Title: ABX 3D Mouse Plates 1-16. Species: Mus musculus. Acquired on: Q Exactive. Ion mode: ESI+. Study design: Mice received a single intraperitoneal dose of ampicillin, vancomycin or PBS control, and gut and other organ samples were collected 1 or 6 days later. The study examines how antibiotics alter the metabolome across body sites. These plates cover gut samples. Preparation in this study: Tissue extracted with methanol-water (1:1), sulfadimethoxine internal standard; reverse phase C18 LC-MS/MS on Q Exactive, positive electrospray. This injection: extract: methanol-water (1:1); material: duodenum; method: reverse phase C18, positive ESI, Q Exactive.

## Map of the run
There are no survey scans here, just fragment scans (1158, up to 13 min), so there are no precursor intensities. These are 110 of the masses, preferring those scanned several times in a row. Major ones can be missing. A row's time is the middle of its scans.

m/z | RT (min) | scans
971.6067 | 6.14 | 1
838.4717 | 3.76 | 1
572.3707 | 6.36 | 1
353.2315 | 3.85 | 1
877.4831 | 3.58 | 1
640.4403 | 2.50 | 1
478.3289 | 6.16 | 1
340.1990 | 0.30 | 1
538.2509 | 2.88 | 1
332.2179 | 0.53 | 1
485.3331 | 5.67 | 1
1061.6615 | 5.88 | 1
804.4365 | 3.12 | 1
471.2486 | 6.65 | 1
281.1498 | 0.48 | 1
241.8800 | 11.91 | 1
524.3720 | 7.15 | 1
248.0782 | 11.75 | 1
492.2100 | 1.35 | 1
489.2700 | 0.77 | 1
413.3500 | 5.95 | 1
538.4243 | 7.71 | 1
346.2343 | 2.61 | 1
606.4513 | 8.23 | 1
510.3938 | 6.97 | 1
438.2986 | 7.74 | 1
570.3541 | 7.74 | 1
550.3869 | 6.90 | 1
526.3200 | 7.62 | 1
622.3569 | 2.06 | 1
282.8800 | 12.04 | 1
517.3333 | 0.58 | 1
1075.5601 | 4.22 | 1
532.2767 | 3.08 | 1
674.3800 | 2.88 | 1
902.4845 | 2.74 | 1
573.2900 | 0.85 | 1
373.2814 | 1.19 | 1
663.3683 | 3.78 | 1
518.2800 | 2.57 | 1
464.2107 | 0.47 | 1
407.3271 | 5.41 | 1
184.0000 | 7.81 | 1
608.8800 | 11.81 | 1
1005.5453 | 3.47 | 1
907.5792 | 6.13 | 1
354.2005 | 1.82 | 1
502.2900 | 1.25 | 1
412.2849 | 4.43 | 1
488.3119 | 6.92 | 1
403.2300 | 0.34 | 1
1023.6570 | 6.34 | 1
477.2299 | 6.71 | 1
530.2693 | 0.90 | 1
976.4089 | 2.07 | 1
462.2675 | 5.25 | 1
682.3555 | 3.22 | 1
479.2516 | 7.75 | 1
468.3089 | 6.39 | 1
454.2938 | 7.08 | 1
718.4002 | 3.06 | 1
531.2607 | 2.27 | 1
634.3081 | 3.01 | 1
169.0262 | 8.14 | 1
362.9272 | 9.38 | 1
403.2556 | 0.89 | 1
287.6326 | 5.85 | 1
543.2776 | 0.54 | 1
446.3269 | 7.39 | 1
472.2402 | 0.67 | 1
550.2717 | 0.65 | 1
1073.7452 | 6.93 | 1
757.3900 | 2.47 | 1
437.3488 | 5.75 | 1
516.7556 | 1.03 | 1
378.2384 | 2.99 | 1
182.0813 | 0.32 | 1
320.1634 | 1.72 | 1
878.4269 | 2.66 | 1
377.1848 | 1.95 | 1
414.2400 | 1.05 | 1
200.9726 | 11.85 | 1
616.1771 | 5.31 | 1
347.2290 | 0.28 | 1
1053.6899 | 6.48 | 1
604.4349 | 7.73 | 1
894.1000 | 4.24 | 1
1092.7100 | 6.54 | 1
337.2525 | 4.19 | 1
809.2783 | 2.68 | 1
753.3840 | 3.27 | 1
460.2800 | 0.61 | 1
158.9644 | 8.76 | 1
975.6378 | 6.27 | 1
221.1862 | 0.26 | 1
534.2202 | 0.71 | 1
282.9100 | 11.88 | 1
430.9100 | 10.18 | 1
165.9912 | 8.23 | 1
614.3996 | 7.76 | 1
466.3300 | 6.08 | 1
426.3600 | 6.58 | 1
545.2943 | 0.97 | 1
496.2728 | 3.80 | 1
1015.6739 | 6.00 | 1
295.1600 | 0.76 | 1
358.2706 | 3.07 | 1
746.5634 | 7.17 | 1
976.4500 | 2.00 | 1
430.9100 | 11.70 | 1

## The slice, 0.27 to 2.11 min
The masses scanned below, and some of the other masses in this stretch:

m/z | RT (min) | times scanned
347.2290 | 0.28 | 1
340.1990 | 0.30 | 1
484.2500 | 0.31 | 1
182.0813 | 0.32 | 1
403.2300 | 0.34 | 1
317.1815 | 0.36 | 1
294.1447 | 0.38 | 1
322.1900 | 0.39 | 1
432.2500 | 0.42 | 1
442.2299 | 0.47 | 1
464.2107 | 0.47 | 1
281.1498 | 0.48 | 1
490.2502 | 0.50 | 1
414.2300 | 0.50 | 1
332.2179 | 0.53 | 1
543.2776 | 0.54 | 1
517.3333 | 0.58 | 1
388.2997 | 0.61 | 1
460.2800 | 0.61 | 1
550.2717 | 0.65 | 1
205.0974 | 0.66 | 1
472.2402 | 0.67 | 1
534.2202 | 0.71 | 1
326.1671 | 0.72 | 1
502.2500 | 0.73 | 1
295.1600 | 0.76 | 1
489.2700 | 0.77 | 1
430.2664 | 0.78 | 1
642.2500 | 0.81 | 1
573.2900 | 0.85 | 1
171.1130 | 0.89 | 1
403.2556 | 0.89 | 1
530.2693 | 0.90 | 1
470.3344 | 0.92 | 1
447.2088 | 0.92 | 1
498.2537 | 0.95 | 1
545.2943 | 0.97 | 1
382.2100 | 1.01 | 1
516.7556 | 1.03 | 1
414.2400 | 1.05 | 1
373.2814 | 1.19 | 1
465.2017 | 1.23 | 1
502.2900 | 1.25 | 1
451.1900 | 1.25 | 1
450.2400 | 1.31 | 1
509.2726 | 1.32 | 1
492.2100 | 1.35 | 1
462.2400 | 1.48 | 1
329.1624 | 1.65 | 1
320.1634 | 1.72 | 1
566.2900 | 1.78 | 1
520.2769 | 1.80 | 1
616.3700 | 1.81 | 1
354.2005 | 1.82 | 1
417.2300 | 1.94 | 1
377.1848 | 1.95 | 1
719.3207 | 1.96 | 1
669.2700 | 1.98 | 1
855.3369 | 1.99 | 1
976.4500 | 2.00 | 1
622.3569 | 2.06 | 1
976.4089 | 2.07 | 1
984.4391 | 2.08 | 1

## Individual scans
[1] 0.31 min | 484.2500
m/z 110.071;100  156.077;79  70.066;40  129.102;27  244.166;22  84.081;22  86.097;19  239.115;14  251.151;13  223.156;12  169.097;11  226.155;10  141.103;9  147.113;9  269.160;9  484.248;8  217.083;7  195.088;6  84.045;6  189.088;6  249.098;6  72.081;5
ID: Fragments with one fitting formula: 169.097 C8H13N2O2+, 156.077 C6H10N3O2+, 147.113 C6H15N2O2+, 141.103 C7H13N2O+, 110.071 C5H8N3+, 86.097 C5H12N+, 84.081 C5H10N+, 84.045 C4H6NO+, 72.081 C4H10N+, 70.066 C4H8N+. Commonly read as 110.071 (histidine immonium), 86.097 (leucine or isoleucine immonium), 84.081 (lysine or pipecolate immonium), though other structures fit. Candidate ion formulas, none certain: C19H38N3O11+, score 0.35. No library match.

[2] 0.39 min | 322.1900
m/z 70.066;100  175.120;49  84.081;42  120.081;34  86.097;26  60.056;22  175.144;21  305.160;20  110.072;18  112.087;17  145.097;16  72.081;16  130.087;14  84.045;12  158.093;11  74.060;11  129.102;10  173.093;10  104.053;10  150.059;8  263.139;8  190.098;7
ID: Fragments with one fitting formula: 173.093 C7H13N2O3+, 158.093 C6H12N3O2+, 145.097 C6H13N2O2+, 130.087 C6H12NO2+, 120.081 C8H10N+, 112.087 C5H10N3+, 110.072 C5H8N3+, 86.097 C5H12N+, 84.081 C5H10N+, 84.045 C4H6NO+, 74.060 C3H8NO+, 72.081 C4H10N+, 70.066 C4H8N+. Commonly read as 120.081 (phenylalanine immonium), 110.072 (histidine immonium), 86.097 (leucine or isoleucine immonium), though other structures fit. No confident formula. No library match.

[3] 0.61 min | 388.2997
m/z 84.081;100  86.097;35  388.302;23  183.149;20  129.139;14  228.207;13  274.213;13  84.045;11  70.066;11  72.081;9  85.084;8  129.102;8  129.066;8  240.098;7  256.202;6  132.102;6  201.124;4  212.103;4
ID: Fragments with one fitting formula: 132.102 C6H14NO2+, 129.139 C7H17N2+, 129.066 C5H9N2O2+, 86.097 C5H12N+, 84.081 C5H10N+, 84.045 C4H6NO+, 72.081 C4H10N+, 70.066 C4H8N+. Commonly read as 86.097 (leucine or isoleucine immonium), 84.081 (lysine or pipecolate immonium), though other structures fit. Candidate ion formulas, none certain: C28H38N+, score 0.13. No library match.

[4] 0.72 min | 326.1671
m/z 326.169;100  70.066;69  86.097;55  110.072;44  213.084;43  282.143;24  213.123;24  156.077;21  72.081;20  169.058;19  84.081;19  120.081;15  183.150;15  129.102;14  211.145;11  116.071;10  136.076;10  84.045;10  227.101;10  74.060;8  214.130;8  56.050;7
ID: Ion C13H25N3NaO5+, likely [M+Na]+ of C13H25N3O5; structure open.
Annotated peaks: 326.169 C13H25N3NaO5+ precursor | 282.143 C11H21N3NaO4+ loss of C2H4O | 227.101 C8H16N2NaO4+ loss of C5H9NO | 213.123 C10H17N2O3+ loss of C3H8NNaO2 | 213.084 C7H14N2NaO4+ loss of C6H11NO | 211.145 C11H19N2O2+ loss of C2H6NNaO3 | 183.150 C10H19N2O+ loss of C3H6NNaO4 | 169.058 C5H10N2NaO3+ loss of C8H15NO2 | 156.077 C6H10N3O2+ loss of C7H15NaO3 | 136.076 C8H10NO+ | 120.081 C8H10N+ | 116.071 C5H10NO2+ | 110.072 C5H8N3+ | 86.097 C5H12N+ | 84.081 C5H10N+ | 84.045 C4H6NO+ | 74.060 C3H8NO+ | 72.081 C4H10N+ | 70.066 C4H8N+ | 56.050 C3H6N+

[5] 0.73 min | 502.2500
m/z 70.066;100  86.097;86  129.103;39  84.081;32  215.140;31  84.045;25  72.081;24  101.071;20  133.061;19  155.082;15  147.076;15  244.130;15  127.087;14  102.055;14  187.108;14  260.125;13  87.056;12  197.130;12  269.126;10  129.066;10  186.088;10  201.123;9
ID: Best ion formula, uncertain: C21H36N5O9+. A better scan would help confirm this.
Annotated peaks: 269.126 C11H17N4O4+ | 260.125 C10H18N3O5+ | 244.130 C10H18N3O4+ | 215.140 C10H19N2O3+ | 201.123 C9H17N2O3+ | 197.130 C10H17N2O2+ | 187.108 C8H15N2O3+ | 186.088 C7H12N3O3+ | 155.082 C7H11N2O2+ | 147.076 C5H11N2O3+ | 133.061 C4H9N2O3+ | 129.066 C5H9N2O2+ | 127.087 C6H11N2O+ | 102.055 C4H8NO2+ | 101.071 C4H9N2O+ | 87.056 C3H7N2O+ | 86.097 C5H12N+ | 84.081 C5H10N+ | 84.045 C4H6NO+ | 72.081 C4H10N+ | 70.066 C4H8N+

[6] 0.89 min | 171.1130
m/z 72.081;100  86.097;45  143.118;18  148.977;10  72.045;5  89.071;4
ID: Ion C8H15N2O2+, likely [M+H]+ of C8H14N2O2; structure open.
Annotated peaks: 143.118 C7H15N2O+ loss of CO | 89.071 C3H9N2O+ loss of C5H6O | 86.097 C5H12N+ loss of C3H3NO2 | 72.081 C4H10N+ loss of C4H5NO2 | 72.045 C3H6NO+ loss of C5H9NO
Candidates for C8H14N2O2 [M+H]+, with the chance of each: 0.12 2-methyl-5-propan-2-yl-2,5-dihydropyrazine-3,6-diol, CC1N=C(O)C(C(C)C)N=C1O | 0.04 3-(2-methylpropyl)piperazine-2,5-dione, CC(C)CC1NC(=O)CNC1=O | 0.84 none of these

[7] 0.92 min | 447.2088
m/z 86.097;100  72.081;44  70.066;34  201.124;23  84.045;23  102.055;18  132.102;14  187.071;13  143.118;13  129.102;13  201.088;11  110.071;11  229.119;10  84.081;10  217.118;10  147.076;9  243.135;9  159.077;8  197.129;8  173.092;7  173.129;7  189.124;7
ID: Ion C18H31N4O9+, likely [M+H]+ of C18H30N4O9; structure open. A better scan would help confirm this.
Annotated peaks: 243.135 C11H19N2O4+ | 229.119 C10H17N2O4+ | 217.118 C9H17N2O4+ | 201.124 C9H17N2O3+ | 197.129 C10H17N2O2+ | 189.124 C8H17N2O3+ | 187.071 C7H11N2O4+ | 173.129 C8H17N2O2+ | 173.092 C7H13N2O3+ | 159.077 C6H11N2O3+ | 147.076 C5H11N2O3+ | 143.118 C7H15N2O+ | 132.102 C6H14NO2+ | 110.071 C5H8N3+ | 102.055 C4H8NO2+ | 86.097 C5H12N+ | 84.081 C5H10N+ | 84.045 C4H6NO+ | 72.081 C4H10N+ | 70.066 C4H8N+

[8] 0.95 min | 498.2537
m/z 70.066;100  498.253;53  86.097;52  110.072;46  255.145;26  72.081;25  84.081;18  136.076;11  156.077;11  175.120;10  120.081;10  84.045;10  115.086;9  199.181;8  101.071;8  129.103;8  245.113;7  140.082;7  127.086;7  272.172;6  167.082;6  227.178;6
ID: Fragments with one fitting formula: 167.082 C8H11N2O2+, 156.077 C6H10N3O2+, 140.082 C6H10N3O+, 136.076 C8H10NO+, 120.081 C8H10N+, 115.086 C5H11N2O+, 110.072 C5H8N3+, 101.071 C4H9N2O+, 86.097 C5H12N+, 84.081 C5H10N+, 84.045 C4H6NO+, 72.081 C4H10N+, 70.066 C4H8N+. Commonly read as 110.072 (histidine immonium), 86.097 (leucine or isoleucine immonium), 84.081 (lysine or pipecolate immonium), though other structures fit. No confident formula. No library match.

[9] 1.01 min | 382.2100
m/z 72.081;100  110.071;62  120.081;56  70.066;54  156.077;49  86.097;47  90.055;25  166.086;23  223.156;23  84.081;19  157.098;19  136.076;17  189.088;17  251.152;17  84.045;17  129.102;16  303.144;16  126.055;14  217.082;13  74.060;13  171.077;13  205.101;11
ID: Fragments with one fitting formula: 171.077 C7H11N2O3+, 157.098 C7H13N2O2+, 136.076 C8H10NO+, 126.055 C6H8NO2+, 120.081 C8H10N+, 110.071 C5H8N3+, 90.055 C3H8NO2+, 86.097 C5H12N+, 84.081 C5H10N+, 84.045 C4H6NO+, 74.060 C3H8NO+, 72.081 C4H10N+, 70.066 C4H8N+. Commonly read as 136.076 (tyrosine immonium), 120.081 (phenylalanine immonium), 110.071 (histidine immonium), though other structures fit. No confident formula. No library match.

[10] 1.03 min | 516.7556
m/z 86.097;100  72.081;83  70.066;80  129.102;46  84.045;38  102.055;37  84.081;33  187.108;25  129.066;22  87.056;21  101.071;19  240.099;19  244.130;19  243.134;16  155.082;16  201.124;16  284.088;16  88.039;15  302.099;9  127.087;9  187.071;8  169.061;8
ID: Fragments with one fitting formula: 169.061 C7H9N2O3+, 155.082 C7H11N2O2+, 129.066 C5H9N2O2+, 127.087 C6H11N2O+, 102.055 C4H8NO2+, 101.071 C4H9N2O+, 88.039 C3H6NO2+, 87.056 C3H7N2O+, 86.097 C5H12N+, 84.081 C5H10N+, 84.045 C4H6NO+, 72.081 C4H10N+, 70.066 C4H8N+. Commonly read as 86.097 (leucine or isoleucine immonium), 84.081 (lysine or pipecolate immonium), 84.045 (glutamate or glutamine fragment), though other structures fit. No confident formula. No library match.

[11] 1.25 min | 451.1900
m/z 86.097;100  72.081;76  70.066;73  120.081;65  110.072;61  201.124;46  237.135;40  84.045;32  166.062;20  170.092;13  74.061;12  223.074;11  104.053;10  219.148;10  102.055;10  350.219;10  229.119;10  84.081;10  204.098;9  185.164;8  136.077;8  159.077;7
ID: Fragments with one fitting formula: 170.092 C7H12N3O2+, 159.077 C6H11N2O3+, 120.081 C8H10N+, 110.072 C5H8N3+, 102.055 C4H8NO2+, 86.097 C5H12N+, 84.081 C5H10N+, 84.045 C4H6NO+, 74.061 C3H8NO+, 72.081 C4H10N+, 70.066 C4H8N+. Commonly read as 120.081 (phenylalanine immonium), 110.072 (histidine immonium), 86.097 (leucine or isoleucine immonium), though other structures fit. No confident formula. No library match.

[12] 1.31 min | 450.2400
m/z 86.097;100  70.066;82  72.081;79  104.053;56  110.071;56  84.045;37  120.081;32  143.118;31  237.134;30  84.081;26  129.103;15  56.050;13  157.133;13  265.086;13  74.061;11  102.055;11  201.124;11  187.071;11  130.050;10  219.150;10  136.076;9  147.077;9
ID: Fragments with one fitting formula: 143.118 C7H15N2O+, 136.076 C8H10NO+, 130.050 C5H8NO3+, 120.081 C8H10N+, 110.071 C5H8N3+, 102.055 C4H8NO2+, 86.097 C5H12N+, 84.081 C5H10N+, 84.045 C4H6NO+, 74.061 C3H8NO+, 72.081 C4H10N+, 70.066 C4H8N+, 56.050 C3H6N+. Commonly read as 120.081 (phenylalanine immonium), 110.071 (histidine immonium), 86.097 (leucine or isoleucine immonium), though other structures fit. No confident formula. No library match.

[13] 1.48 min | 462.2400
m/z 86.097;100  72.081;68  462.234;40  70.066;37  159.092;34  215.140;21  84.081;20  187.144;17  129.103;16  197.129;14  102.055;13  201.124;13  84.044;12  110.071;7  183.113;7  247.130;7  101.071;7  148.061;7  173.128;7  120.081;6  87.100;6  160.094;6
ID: Fragments with one fitting formula: 159.092 C10H11N2+, 148.061 C5H10NO4+, 120.081 C8H10N+, 110.071 C5H8N3+, 102.055 C4H8NO2+, 101.071 C4H9N2O+, 86.097 C5H12N+, 84.081 C5H10N+, 84.044 C4H6NO+, 72.081 C4H10N+, 70.066 C4H8N+. Commonly read as 159.092 (tryptophan immonium), 86.097 (leucine or isoleucine immonium), 84.081 (lysine or pipecolate immonium), though other structures fit. Candidate ion formulas, none certain: C27H32N3O4+, score 0.09. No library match.

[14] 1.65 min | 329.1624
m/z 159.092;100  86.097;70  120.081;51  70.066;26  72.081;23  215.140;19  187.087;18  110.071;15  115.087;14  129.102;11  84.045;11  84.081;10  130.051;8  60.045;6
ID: Fragments with one fitting formula: 159.092 C10H11N2+, 130.051 C5H8NO3+, 120.081 C8H10N+, 115.087 C5H11N2O+, 110.071 C5H8N3+, 86.097 C5H12N+, 84.081 C5H10N+, 84.045 C4H6NO+, 72.081 C4H10N+, 70.066 C4H8N+, 60.045 C2H6NO+. Commonly read as 159.092 (tryptophan immonium), 120.081 (phenylalanine immonium), 110.071 (histidine immonium), though other structures fit. Candidate ion formulas, none certain: C15H26N2O4P+, score 0.24. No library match.

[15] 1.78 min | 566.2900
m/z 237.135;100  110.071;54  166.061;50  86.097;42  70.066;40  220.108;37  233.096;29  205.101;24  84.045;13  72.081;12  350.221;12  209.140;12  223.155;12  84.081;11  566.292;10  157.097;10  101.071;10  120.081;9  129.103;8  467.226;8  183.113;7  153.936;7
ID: Fragments with one fitting formula: 120.081 C8H10N+, 110.071 C5H8N3+, 101.071 C4H9N2O+, 86.097 C5H12N+, 84.081 C5H10N+, 84.045 C4H6NO+, 72.081 C4H10N+, 70.066 C4H8N+. Commonly read as 110.071 (histidine immonium), 86.097 (leucine or isoleucine immonium), 70.066 (proline immonium), though other structures fit. No confident formula. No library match.

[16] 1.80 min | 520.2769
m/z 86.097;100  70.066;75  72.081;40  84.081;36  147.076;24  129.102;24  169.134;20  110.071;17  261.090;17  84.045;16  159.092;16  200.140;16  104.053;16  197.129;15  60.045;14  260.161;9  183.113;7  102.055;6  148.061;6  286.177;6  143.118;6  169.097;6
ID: Best ion formula, uncertain: C25H38N5O7+. This spectrum alone may not be enough to confirm it.
Annotated peaks: 286.177 C13H24N3O4+ | 261.090 C16H11N3O+• | 260.161 C11H22N3O4+ | 200.140 C9H18N3O2+ | 197.129 C10H17N2O2+ | 183.113 C9H15N2O2+ | 169.134 C9H17N2O+ | 169.097 C8H13N2O2+ | 159.092 C10H11N2+ | 148.061 C5H10NO4+ | 147.076 C5H11N2O3+ | 143.118 C7H15N2O+ | 110.071 C5H8N3+ | 102.055 C4H8NO2+ | 86.097 C5H12N+ | 84.081 C5H10N+ | 84.045 C4H6NO+ | 72.081 C4H10N+ | 70.066 C4H8N+ | 60.045 C2H6NO+

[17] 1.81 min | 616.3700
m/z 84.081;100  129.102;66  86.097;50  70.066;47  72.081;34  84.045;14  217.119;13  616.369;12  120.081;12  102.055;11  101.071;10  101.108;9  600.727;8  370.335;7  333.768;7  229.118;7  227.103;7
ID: Best ion formula, uncertain: C27H50N7O9+.
Annotated peaks: 616.369 C27H50N7O9+ precursor | 229.118 C10H17N2O4+ | 227.103 C10H15N2O4+ | 217.119 C9H17N2O4+ | 120.081 C8H10N+ | 102.055 C4H8NO2+ | 101.108 C5H13N2+ | 101.071 C4H9N2O+ | 86.097 C5H12N+ | 84.081 C5H10N+ | 84.045 C4H6NO+ | 72.081 C4H10N+ | 70.066 C4H8N+

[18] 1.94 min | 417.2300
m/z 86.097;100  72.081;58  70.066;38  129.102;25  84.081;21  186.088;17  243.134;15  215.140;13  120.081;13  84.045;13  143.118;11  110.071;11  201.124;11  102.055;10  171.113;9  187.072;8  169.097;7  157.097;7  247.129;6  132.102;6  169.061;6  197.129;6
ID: Fragments with one fitting formula: 171.113 C8H15N2O2+, 169.061 C7H9N2O3+, 157.097 C7H13N2O2+, 143.118 C7H15N2O+, 132.102 C6H14NO2+, 120.081 C8H10N+, 110.071 C5H8N3+, 102.055 C4H8NO2+, 86.097 C5H12N+, 84.081 C5H10N+, 84.045 C4H6NO+, 72.081 C4H10N+, 70.066 C4H8N+. Commonly read as 86.097 (leucine or isoleucine immonium), 84.081 (lysine or pipecolate immonium), 70.066 (proline immonium), though other structures fit. No confident formula. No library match.

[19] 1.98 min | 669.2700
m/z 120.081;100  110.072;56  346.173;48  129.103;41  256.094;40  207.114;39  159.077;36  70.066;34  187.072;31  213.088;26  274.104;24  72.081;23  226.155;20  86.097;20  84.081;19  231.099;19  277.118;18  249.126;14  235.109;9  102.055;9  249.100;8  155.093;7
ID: Fragments with one fitting formula: 155.093 C6H11N4O+, 120.081 C8H10N+, 110.072 C5H8N3+, 102.055 C4H8NO2+, 86.097 C5H12N+, 84.081 C5H10N+, 72.081 C4H10N+, 70.066 C4H8N+. Commonly read as 120.081 (phenylalanine immonium), 110.072 (histidine immonium), 86.097 (leucine or isoleucine immonium), though other structures fit. No confident formula. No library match.

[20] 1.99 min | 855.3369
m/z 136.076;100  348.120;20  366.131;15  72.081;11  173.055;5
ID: Fragments with one fitting formula: 173.055 C6H9N2O4+, 136.076 C8H10NO+, 72.081 C4H10N+. Commonly read as 136.076 (tyrosine immonium), though other structures fit. No confident formula. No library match.

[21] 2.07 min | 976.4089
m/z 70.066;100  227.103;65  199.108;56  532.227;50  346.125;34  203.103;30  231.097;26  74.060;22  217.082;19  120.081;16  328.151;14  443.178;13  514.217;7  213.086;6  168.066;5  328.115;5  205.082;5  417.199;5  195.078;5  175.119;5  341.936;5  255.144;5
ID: Fragments with one fitting formula: 168.066 C8H10NO3+, 120.081 C8H10N+, 74.060 C3H8NO+, 70.066 C4H8N+. Commonly read as 120.081 (phenylalanine immonium), 70.066 (proline immonium), though other structures fit. No confident formula. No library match.

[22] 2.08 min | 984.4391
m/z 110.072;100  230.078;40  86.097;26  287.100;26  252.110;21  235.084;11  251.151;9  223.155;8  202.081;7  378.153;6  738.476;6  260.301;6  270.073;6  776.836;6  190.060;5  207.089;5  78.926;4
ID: Fragments with one fitting formula: 110.072 C5H8N3+, 86.097 C5H12N+. Commonly read as 110.072 (histidine immonium), 86.097 (leucine or isoleucine immonium), though other structures fit. No confident formula. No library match.

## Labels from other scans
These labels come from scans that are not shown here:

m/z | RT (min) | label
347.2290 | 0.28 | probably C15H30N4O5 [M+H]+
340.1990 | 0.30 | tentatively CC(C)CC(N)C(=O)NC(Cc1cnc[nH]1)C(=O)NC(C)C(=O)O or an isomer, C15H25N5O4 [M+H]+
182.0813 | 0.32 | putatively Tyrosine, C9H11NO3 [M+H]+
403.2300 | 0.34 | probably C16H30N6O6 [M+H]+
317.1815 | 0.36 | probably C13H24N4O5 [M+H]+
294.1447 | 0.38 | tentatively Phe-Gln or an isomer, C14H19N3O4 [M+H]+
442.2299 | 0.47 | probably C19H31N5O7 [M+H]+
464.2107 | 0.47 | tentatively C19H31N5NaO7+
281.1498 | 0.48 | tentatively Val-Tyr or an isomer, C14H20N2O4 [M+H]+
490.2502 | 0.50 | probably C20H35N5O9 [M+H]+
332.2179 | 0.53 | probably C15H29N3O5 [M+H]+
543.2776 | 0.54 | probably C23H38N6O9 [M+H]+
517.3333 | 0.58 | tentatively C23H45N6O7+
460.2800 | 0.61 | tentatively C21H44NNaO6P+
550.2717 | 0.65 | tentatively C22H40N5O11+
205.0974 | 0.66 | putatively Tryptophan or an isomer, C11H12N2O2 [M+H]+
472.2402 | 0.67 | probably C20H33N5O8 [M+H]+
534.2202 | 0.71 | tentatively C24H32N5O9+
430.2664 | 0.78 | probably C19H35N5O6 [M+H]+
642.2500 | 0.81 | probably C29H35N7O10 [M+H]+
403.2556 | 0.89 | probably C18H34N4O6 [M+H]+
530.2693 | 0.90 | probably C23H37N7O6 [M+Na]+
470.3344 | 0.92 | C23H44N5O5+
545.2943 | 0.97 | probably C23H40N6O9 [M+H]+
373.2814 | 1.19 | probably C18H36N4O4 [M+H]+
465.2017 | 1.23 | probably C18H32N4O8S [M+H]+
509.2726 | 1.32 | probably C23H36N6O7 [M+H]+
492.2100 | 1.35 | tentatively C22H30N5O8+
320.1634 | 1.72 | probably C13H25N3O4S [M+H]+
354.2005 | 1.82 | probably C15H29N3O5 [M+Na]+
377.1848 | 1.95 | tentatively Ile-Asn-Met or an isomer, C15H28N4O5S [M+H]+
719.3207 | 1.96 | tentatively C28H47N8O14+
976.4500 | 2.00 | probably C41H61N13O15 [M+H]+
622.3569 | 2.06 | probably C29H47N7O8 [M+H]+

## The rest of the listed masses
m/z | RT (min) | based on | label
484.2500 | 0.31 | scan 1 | not assigned
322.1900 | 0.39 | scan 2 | not assigned
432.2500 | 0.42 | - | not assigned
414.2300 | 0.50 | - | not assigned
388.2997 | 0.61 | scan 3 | not assigned
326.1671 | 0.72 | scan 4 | probably C13H25N3O5 [M+Na]+
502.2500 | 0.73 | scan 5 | tentatively C21H36N5O9+
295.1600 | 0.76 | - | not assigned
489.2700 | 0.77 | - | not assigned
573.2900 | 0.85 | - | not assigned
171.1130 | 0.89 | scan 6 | probably C8H14N2O2 [M+H]+
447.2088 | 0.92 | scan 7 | probably C18H30N4O9 [M+H]+
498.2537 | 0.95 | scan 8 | not assigned
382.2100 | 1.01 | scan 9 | not assigned
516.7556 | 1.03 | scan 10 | not assigned
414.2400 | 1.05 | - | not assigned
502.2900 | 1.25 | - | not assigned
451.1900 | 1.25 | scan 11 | not assigned
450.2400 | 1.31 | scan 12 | not assigned
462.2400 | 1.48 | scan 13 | not assigned
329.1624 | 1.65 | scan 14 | not assigned
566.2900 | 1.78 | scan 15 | not assigned
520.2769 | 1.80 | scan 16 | tentatively C25H38N5O7+
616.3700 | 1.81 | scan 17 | tentatively C27H50N7O9+
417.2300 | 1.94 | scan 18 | not assigned
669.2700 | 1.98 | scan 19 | not assigned
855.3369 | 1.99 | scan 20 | not assigned
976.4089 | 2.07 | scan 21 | not assigned
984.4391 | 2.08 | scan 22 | not assigned